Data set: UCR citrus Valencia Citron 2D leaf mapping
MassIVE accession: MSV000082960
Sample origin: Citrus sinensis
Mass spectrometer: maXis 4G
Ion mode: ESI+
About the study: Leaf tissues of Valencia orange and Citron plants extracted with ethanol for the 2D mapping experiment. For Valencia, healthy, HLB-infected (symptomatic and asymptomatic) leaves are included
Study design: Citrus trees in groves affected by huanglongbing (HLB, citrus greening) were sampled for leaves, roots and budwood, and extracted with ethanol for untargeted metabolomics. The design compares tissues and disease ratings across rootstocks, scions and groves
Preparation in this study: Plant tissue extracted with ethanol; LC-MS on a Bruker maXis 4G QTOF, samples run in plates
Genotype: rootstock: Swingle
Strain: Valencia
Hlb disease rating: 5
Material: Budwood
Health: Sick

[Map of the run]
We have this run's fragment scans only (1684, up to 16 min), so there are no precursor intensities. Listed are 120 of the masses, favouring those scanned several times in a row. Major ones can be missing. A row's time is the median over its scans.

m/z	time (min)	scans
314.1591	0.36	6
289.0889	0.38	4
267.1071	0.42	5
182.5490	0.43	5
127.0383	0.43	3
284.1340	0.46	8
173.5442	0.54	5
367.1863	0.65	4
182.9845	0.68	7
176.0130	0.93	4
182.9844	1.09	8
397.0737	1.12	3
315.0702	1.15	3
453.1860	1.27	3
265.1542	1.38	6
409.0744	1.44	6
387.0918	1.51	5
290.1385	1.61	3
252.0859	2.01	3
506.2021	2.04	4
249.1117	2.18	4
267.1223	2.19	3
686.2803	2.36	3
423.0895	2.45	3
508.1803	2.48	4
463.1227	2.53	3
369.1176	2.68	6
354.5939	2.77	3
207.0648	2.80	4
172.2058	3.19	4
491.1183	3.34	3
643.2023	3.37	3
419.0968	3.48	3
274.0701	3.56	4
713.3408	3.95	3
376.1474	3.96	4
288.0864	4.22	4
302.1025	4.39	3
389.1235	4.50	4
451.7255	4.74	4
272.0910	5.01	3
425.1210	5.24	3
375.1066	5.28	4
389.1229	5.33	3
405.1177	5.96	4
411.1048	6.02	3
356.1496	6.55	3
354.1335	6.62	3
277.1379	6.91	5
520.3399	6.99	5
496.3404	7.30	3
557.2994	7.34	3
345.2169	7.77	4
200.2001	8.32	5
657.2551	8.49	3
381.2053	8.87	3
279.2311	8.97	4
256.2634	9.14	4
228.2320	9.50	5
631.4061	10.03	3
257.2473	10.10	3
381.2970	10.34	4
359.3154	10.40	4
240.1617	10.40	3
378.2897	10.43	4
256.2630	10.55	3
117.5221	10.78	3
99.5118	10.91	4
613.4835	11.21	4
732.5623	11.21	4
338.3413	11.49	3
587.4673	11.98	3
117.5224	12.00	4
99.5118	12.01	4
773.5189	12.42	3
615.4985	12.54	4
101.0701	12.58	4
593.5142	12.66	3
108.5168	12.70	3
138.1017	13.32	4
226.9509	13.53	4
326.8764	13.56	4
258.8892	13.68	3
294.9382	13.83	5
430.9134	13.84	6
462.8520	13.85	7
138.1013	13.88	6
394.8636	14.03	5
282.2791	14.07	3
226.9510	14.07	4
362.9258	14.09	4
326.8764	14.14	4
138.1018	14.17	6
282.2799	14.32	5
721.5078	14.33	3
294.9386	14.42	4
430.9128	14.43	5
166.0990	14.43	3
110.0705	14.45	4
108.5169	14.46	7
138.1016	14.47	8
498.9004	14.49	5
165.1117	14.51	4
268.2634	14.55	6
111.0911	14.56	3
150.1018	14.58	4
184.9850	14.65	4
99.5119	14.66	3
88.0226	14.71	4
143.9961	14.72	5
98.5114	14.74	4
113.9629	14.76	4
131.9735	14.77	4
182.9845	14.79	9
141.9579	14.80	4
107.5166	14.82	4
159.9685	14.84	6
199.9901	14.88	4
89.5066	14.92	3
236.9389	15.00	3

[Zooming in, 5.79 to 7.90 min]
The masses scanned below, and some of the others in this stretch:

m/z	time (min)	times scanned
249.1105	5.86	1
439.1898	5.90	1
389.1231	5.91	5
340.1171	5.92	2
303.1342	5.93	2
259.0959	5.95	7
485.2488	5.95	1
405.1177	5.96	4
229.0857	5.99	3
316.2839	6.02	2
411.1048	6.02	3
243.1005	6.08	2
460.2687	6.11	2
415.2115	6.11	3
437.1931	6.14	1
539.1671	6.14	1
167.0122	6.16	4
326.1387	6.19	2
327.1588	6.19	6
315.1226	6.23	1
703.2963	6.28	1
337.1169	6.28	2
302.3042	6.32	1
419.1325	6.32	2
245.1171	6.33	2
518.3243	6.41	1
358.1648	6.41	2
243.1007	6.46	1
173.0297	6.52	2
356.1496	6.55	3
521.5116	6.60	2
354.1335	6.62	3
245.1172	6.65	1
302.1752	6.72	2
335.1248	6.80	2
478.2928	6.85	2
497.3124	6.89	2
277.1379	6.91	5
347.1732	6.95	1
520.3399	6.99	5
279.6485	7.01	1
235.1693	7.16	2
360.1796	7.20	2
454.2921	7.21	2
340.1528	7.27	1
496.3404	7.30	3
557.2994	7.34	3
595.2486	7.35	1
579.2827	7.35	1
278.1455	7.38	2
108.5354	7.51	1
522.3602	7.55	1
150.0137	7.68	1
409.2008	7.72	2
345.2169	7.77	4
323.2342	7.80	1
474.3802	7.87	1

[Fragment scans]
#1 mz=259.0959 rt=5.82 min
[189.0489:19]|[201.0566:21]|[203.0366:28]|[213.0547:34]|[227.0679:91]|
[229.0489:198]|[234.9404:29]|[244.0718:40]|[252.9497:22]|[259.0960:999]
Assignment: [M+H]+ of C15H14O4; best candidate, uncertain: Xanthoxyletin, COc1c2c(cc3oc(=O)ccc13)OC(C)(C)C=C2. Estimated probability 0.55.
Structure candidates for C15H14O4 [M+H]+, most likely first:
- Xanthoxyletin, COc1c2c(cc3oc(=O)ccc13)OC(C)(C)C=C2 55%
- something else 45%
Annotated peaks:
- 259.0960 C15H15O4+ precursor
- 229.0489 C13H9O4+ loss of C2H6
- 227.0679 C14H11O3+ loss of CH4O
- 213.0547 C13H9O3+ loss of C2H6O

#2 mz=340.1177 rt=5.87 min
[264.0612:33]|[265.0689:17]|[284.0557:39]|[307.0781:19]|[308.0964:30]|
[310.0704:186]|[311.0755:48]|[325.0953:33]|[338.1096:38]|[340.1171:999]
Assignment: Ion formula probably C19H18NO5+. This scan alone may not settle the call. Estimated probability 0.83.
Annotated peaks:
- 340.1171 C19H18NO5+ precursor
- 310.0704 C17H12NO5+ loss of C2H6
- 284.0557 C15H10NO5+ loss of C4H8

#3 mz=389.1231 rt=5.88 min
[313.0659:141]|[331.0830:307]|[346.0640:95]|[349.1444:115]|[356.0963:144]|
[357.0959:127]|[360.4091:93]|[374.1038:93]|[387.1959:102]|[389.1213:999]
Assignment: The ion is C20H21O8+. This scan alone may not settle the call.

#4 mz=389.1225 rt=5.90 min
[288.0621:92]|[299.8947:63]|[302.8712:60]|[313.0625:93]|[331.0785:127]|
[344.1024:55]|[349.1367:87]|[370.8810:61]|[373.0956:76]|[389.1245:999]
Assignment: [M+H]+ of C20H20O8; a weak lead is Artemetin, COc1ccc(-c2oc3cc(OC)c(OC)c(O)c3c(=O)c2OC)cc1OC or something close to it.

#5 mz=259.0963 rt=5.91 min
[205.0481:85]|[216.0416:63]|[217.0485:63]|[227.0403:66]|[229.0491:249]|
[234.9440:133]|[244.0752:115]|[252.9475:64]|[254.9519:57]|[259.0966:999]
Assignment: The ion is C15H15O4+.

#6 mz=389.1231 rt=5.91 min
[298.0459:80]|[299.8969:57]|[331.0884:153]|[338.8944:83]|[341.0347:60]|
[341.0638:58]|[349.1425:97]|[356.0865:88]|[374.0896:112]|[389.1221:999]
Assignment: The ion is C20H21O8+. This scan alone may not settle the call.

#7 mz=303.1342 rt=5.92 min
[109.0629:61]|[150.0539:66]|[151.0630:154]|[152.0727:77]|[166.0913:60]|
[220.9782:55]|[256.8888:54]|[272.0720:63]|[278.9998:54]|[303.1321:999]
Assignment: Ion formula probably C16H19N2O4+.

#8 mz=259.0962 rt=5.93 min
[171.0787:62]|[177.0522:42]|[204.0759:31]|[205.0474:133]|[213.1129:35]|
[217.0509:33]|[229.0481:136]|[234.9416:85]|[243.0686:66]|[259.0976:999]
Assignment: The ion is C15H15O4+.

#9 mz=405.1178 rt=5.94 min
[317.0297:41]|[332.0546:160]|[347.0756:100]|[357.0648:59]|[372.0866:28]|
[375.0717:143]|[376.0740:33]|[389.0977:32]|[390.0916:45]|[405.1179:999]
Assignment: Ion C20H21O9+, likely [M+H]+ of C20H20O9; structure open. Estimated probability 0.89. Class: Flavonoids.
Structure candidates for C20H20O9 [M+H]+, most likely first:
- COc1ccc(-c2oc3c(OC)c(OC)c(O)c(O)c3c(=O)c2OC)cc1OC 19%
- 5,4'-Dihydroxy-3,6,7,8,3'-pentamethoxyflavone, COc1cc(-c2oc3c(OC)c(OC)c(OC)c(O)c3c(=O)c2OC)ccc1O 10%
- COc1cc(-c2oc3c(OC)c(OC)c(O)c(OC)c3c(=O)c2OC)ccc1O 8%
- COc1cc(-c2oc3c(OC)c(OC)c(OC)c(OC)c3c(=O)c2O)ccc1O 5%
- 5,3'-dihydroxy-3,6,7,8,4'-pentamethoxyflavone, COc1ccc(-c2oc3c(OC)c(OC)c(OC)c(O)c3c(=O)c2OC)cc1O 4%
- something else 54%
Annotated peaks:
- 405.1179 C20H21O9+ precursor
- 375.0717 C18H15O9+ loss of C2H6
- 347.0756 C17H15O8+ loss of C3H6O
- 317.0297 C15H9O8+ loss of C5H12O

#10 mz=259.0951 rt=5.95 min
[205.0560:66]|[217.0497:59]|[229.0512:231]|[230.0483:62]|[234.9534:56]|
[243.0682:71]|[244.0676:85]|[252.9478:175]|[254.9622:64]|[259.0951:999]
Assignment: The ion is C15H15O4+. This scan alone may not settle the call.

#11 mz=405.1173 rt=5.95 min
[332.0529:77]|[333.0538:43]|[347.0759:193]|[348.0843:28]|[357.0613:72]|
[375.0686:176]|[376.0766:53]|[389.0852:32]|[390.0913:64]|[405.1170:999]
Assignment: Ion C20H21O9+, likely [M+H]+ of C20H20O9; structure open. Estimated probability 0.85. Class: Flavonoids.
Annotated peaks:
- 405.1170 C20H21O9+ precursor
- 389.0852 C19H17O9+ loss of CH4
- 375.0686 C18H15O9+ loss of C2H6
- 357.0613 C18H13O8+
- 347.0759 C17H15O8+ loss of C3H6O

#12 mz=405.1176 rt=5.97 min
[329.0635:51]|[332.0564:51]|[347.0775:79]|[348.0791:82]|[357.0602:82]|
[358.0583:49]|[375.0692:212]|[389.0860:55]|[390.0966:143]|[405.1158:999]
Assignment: Ion C20H21O9+, likely [M+H]+ of C20H20O9; structure open. Estimated probability 0.85. Class: Flavonoids.
Structure candidates for C20H20O9 [M+H]+, most likely first:
- 5,4'-Dihydroxy-3,6,7,8,3'-pentamethoxyflavone, COc1cc(-c2oc3c(OC)c(OC)c(OC)c(O)c3c(=O)c2OC)ccc1O 9%
- COc1ccc(-c2oc3c(OC)c(OC)c(O)c(O)c3c(=O)c2OC)cc1OC 4%
- something else 87%
Annotated peaks:
- 405.1158 C20H21O9+ precursor
- 389.0860 C19H17O9+ loss of CH4
- 375.0692 C18H15O9+ loss of C2H6
- 357.0602 C18H13O8+
- 347.0775 C17H15O8+ loss of C3H6O
- 329.0635 C17H13O7+ loss of C3H8O2

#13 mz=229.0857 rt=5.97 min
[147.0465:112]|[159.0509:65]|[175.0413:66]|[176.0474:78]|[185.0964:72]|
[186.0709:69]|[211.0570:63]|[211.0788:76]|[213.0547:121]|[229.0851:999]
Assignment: The ion is C14H13O3+.

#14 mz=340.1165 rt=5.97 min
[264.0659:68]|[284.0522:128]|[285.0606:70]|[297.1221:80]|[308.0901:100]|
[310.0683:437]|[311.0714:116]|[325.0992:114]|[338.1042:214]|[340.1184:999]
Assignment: Ion formula probably C19H18NO5+. This scan alone may not settle the call.

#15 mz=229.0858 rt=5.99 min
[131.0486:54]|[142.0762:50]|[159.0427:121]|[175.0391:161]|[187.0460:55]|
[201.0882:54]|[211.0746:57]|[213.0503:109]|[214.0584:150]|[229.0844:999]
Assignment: The ion is C14H13O3+.

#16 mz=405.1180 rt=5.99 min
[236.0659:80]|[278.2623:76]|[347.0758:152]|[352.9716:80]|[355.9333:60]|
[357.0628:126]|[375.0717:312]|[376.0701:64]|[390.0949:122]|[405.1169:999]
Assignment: Ion C20H21O9+, likely [M+H]+ of C20H20O9; structure open.

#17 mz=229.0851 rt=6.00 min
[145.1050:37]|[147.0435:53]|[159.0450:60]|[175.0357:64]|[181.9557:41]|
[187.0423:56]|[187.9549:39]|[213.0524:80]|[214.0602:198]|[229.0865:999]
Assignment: The ion is C14H13O3+.

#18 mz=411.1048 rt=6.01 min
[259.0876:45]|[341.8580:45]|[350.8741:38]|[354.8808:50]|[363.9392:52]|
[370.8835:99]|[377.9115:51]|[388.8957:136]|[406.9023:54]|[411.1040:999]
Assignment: Ion formula probably C20H20NaO8+.

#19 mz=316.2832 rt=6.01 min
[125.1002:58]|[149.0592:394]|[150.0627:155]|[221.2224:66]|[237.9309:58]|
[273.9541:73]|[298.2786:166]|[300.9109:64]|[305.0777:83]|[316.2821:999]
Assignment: Ion formula probably C18H38NO3+. This scan alone may not settle the call.

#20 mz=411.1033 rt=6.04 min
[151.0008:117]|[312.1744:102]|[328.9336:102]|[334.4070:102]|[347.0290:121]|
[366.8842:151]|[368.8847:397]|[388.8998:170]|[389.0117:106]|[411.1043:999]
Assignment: Ion formula probably C20H20NaO8+. This scan alone may not settle the call. Some main peaks are unassigned, so the spectrum may be mixed.

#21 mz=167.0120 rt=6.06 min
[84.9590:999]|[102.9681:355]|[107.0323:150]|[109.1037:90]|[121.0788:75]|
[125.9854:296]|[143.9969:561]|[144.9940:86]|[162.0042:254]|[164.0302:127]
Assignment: Likely inorganic or metal-containing ion. Estimated probability 0.80.

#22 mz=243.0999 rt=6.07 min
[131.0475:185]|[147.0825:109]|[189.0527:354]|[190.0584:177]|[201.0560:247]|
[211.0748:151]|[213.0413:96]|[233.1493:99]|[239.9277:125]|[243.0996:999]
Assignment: The ion is C15H15O3+. This scan alone may not settle the call.

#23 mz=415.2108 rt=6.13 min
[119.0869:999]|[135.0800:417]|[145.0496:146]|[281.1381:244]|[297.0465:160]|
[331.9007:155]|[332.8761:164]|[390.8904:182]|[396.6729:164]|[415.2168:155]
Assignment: Ion formula probably C24H31O6+. Some main peaks are unassigned, so the spectrum may be mixed.

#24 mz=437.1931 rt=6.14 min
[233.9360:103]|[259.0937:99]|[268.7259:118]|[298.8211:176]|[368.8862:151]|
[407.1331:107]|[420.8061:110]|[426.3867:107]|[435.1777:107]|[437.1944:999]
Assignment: Ion formula probably C24H30NaO6+. This ion alone may not settle the call.

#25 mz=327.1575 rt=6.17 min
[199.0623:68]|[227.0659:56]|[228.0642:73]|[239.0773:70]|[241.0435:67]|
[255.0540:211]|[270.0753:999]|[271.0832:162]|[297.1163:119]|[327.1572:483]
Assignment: Ion formula probably C20H23O4+. This scan alone may not settle the call. Some main peaks are unassigned, so the spectrum may be mixed.

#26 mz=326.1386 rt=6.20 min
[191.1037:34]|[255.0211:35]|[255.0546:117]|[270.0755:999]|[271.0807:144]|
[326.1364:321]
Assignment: Ion C19H20NO4+, likely [M+H]+ of C19H19NO4; structure open. This scan alone may not settle the call. Estimated probability 0.71.
Structure candidates for C19H19NO4 [M+H]+, most likely first:
- Buxifoliadine C, COc1cc2[nH]c3c(O)cccc3c(=O)c2c(O)c1CC=C(C)C 10%
- Junosine, CC(C)=CCc1c(O)cc2c(c1O)c(=O)c1cccc(O)c1n2C 3%
- Glycocitrine-I, CC(C)=CCc1c(O)cc(O)c2c(=O)c3cccc(O)c3n(C)c12 3%
- something else 84%
Annotated peaks:
- 326.1364 C19H20NO4+ precursor
- 270.0755 C15H12NO4+ loss of C4H8

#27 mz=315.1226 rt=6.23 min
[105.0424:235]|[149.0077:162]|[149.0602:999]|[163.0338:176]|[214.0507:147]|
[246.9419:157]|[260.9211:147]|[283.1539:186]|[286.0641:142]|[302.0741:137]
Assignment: Ion formula probably C18H19O5+. This scan alone may not settle the call. Some main peaks are unassigned, so the spectrum may be mixed.

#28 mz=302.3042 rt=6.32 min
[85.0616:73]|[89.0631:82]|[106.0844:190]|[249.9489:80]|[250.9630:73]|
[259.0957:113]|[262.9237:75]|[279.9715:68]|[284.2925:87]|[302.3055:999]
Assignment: Ion formula probably C18H40NO2+.

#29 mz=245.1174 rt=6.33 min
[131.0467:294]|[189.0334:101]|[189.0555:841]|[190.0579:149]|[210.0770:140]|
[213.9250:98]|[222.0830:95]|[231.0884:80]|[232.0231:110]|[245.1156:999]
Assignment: [M+H]+ of C15H16O3; a weak lead is Osthole, COc1ccc2ccc(=O)oc2c1CC=C(C)C or something close to it.

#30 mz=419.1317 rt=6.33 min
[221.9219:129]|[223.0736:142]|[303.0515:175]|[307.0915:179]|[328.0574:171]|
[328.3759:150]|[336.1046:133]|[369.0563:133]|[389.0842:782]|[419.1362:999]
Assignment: The ion is C21H23O9+. This scan alone may not settle the call. Some main peaks are unassigned, so the spectrum may be mixed.

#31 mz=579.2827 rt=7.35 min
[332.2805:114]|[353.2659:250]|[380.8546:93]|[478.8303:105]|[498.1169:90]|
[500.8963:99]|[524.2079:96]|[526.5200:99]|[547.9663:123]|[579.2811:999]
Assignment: Ion formula probably C25H48NaO11S+. This ion alone may not settle the call.

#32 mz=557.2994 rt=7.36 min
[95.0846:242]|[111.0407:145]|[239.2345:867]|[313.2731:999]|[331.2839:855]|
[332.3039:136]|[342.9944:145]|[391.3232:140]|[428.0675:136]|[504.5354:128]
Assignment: A weak lead: SQMG 16:0, C25H48O11S, [M+H]+. Estimated probability 0.65.
Annotated peaks:
- 391.3232 C22H47O3S+ loss of C3H2O8
- 331.2839 C19H39O4+
- 313.2731 C19H37O3+
- 239.2345 C16H31O+
- 95.0846 C7H11+

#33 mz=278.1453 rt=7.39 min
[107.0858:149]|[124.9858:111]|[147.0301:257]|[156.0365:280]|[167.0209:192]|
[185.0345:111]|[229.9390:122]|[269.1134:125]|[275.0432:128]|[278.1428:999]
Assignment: Low-mass fragments fit 107.0858 C8H11+.

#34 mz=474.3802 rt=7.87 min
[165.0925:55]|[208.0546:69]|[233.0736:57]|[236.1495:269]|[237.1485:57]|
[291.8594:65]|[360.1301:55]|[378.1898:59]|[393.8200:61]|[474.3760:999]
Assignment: Lipid: LDGTS 16:0 (C26H51NO6, [M+H]+).
Annotated peaks:
- 474.3760 C26H52NO6+ precursor
- 237.1485 C14H21O3+
- 236.1495 C10H22NO5+

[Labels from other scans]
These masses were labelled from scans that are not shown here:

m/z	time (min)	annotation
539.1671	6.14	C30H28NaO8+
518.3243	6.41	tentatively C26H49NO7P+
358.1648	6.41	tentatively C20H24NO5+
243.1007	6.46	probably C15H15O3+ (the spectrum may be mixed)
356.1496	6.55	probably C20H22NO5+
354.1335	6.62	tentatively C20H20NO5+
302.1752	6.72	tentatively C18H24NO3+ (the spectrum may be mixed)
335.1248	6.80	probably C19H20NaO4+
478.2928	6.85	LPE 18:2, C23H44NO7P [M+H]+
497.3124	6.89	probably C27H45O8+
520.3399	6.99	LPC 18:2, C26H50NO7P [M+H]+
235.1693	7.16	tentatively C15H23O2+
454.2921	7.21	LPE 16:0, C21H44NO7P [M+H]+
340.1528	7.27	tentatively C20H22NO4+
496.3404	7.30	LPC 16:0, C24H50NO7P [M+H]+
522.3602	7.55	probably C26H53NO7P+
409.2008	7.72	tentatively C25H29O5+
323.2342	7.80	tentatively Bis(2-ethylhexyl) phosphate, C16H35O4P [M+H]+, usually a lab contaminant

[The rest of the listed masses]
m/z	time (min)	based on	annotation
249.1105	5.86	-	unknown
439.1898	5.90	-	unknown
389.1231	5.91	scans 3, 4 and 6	tentatively Artemetin or an isomer, C20H20O8 [M+H]+
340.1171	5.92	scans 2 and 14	tentatively C19H18NO5+
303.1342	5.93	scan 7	tentatively C16H19N2O4+
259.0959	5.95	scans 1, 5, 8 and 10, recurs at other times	tentatively Xanthoxyletin, C15H14O4 [M+H]+ (perhaps background, or a peak's tail)
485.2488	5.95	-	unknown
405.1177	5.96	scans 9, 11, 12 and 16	probably C20H20O9 [M+H]+
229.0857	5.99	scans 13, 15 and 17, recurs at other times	probably C14H13O3+ (perhaps background, or a peak's tail)
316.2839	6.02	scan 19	tentatively C18H38NO3+
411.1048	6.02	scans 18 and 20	tentatively C20H20NaO8+
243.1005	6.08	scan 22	probably C15H15O3+
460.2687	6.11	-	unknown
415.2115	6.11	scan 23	tentatively C24H31O6+ (the spectrum may be mixed)
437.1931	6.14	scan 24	tentatively C24H30NaO6+
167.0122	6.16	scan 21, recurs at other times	probably an inorganic or metal-containing ion (perhaps background, or a peak's tail)
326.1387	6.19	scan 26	probably C19H19NO4 [M+H]+
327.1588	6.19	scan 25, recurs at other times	tentatively C20H23O4+ (the spectrum may be mixed) (perhaps background, or a peak's tail)
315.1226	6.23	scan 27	tentatively C18H19O5+ (the spectrum may be mixed)
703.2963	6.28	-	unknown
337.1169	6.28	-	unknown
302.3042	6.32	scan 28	tentatively C18H40NO2+
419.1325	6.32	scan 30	probably C21H23O9+ (the spectrum may be mixed)
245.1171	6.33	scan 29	tentatively Osthole or an isomer, C15H16O3 [M+H]+
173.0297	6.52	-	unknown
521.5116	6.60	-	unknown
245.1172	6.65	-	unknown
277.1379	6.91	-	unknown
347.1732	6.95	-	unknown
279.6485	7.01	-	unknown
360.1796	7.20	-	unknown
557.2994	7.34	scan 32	tentatively SQMG 16:0, C25H48O11S [M+H]+
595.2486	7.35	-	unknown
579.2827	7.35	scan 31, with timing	probably [M+Na]+ of the molecule that gives 557.2994 (tentatively SQMG 16:0)
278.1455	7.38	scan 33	unknown
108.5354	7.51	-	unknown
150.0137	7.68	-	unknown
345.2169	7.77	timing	probably [M+Na]+ of the molecule that gives 323.2342 (tentatively Bis(2-ethylhexyl) phosphate), usually a lab contaminant
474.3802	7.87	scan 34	LDGTS 16:0, C26H51NO6 [M+H]+

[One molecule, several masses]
- At 7.34 min, 2 masses probably come from one molecule, tentatively SQMG 16:0 (C25H48O11S): 557.2994 [M+H]+ and 579.2827 [M+Na]+.
- At 7.80 min, 2 masses probably come from one molecule, tentatively Bis(2-ethylhexyl) phosphate (C16H35O4P), usually a lab contaminant: 323.2342 [M+H]+ and 345.2169 [M+Na]+.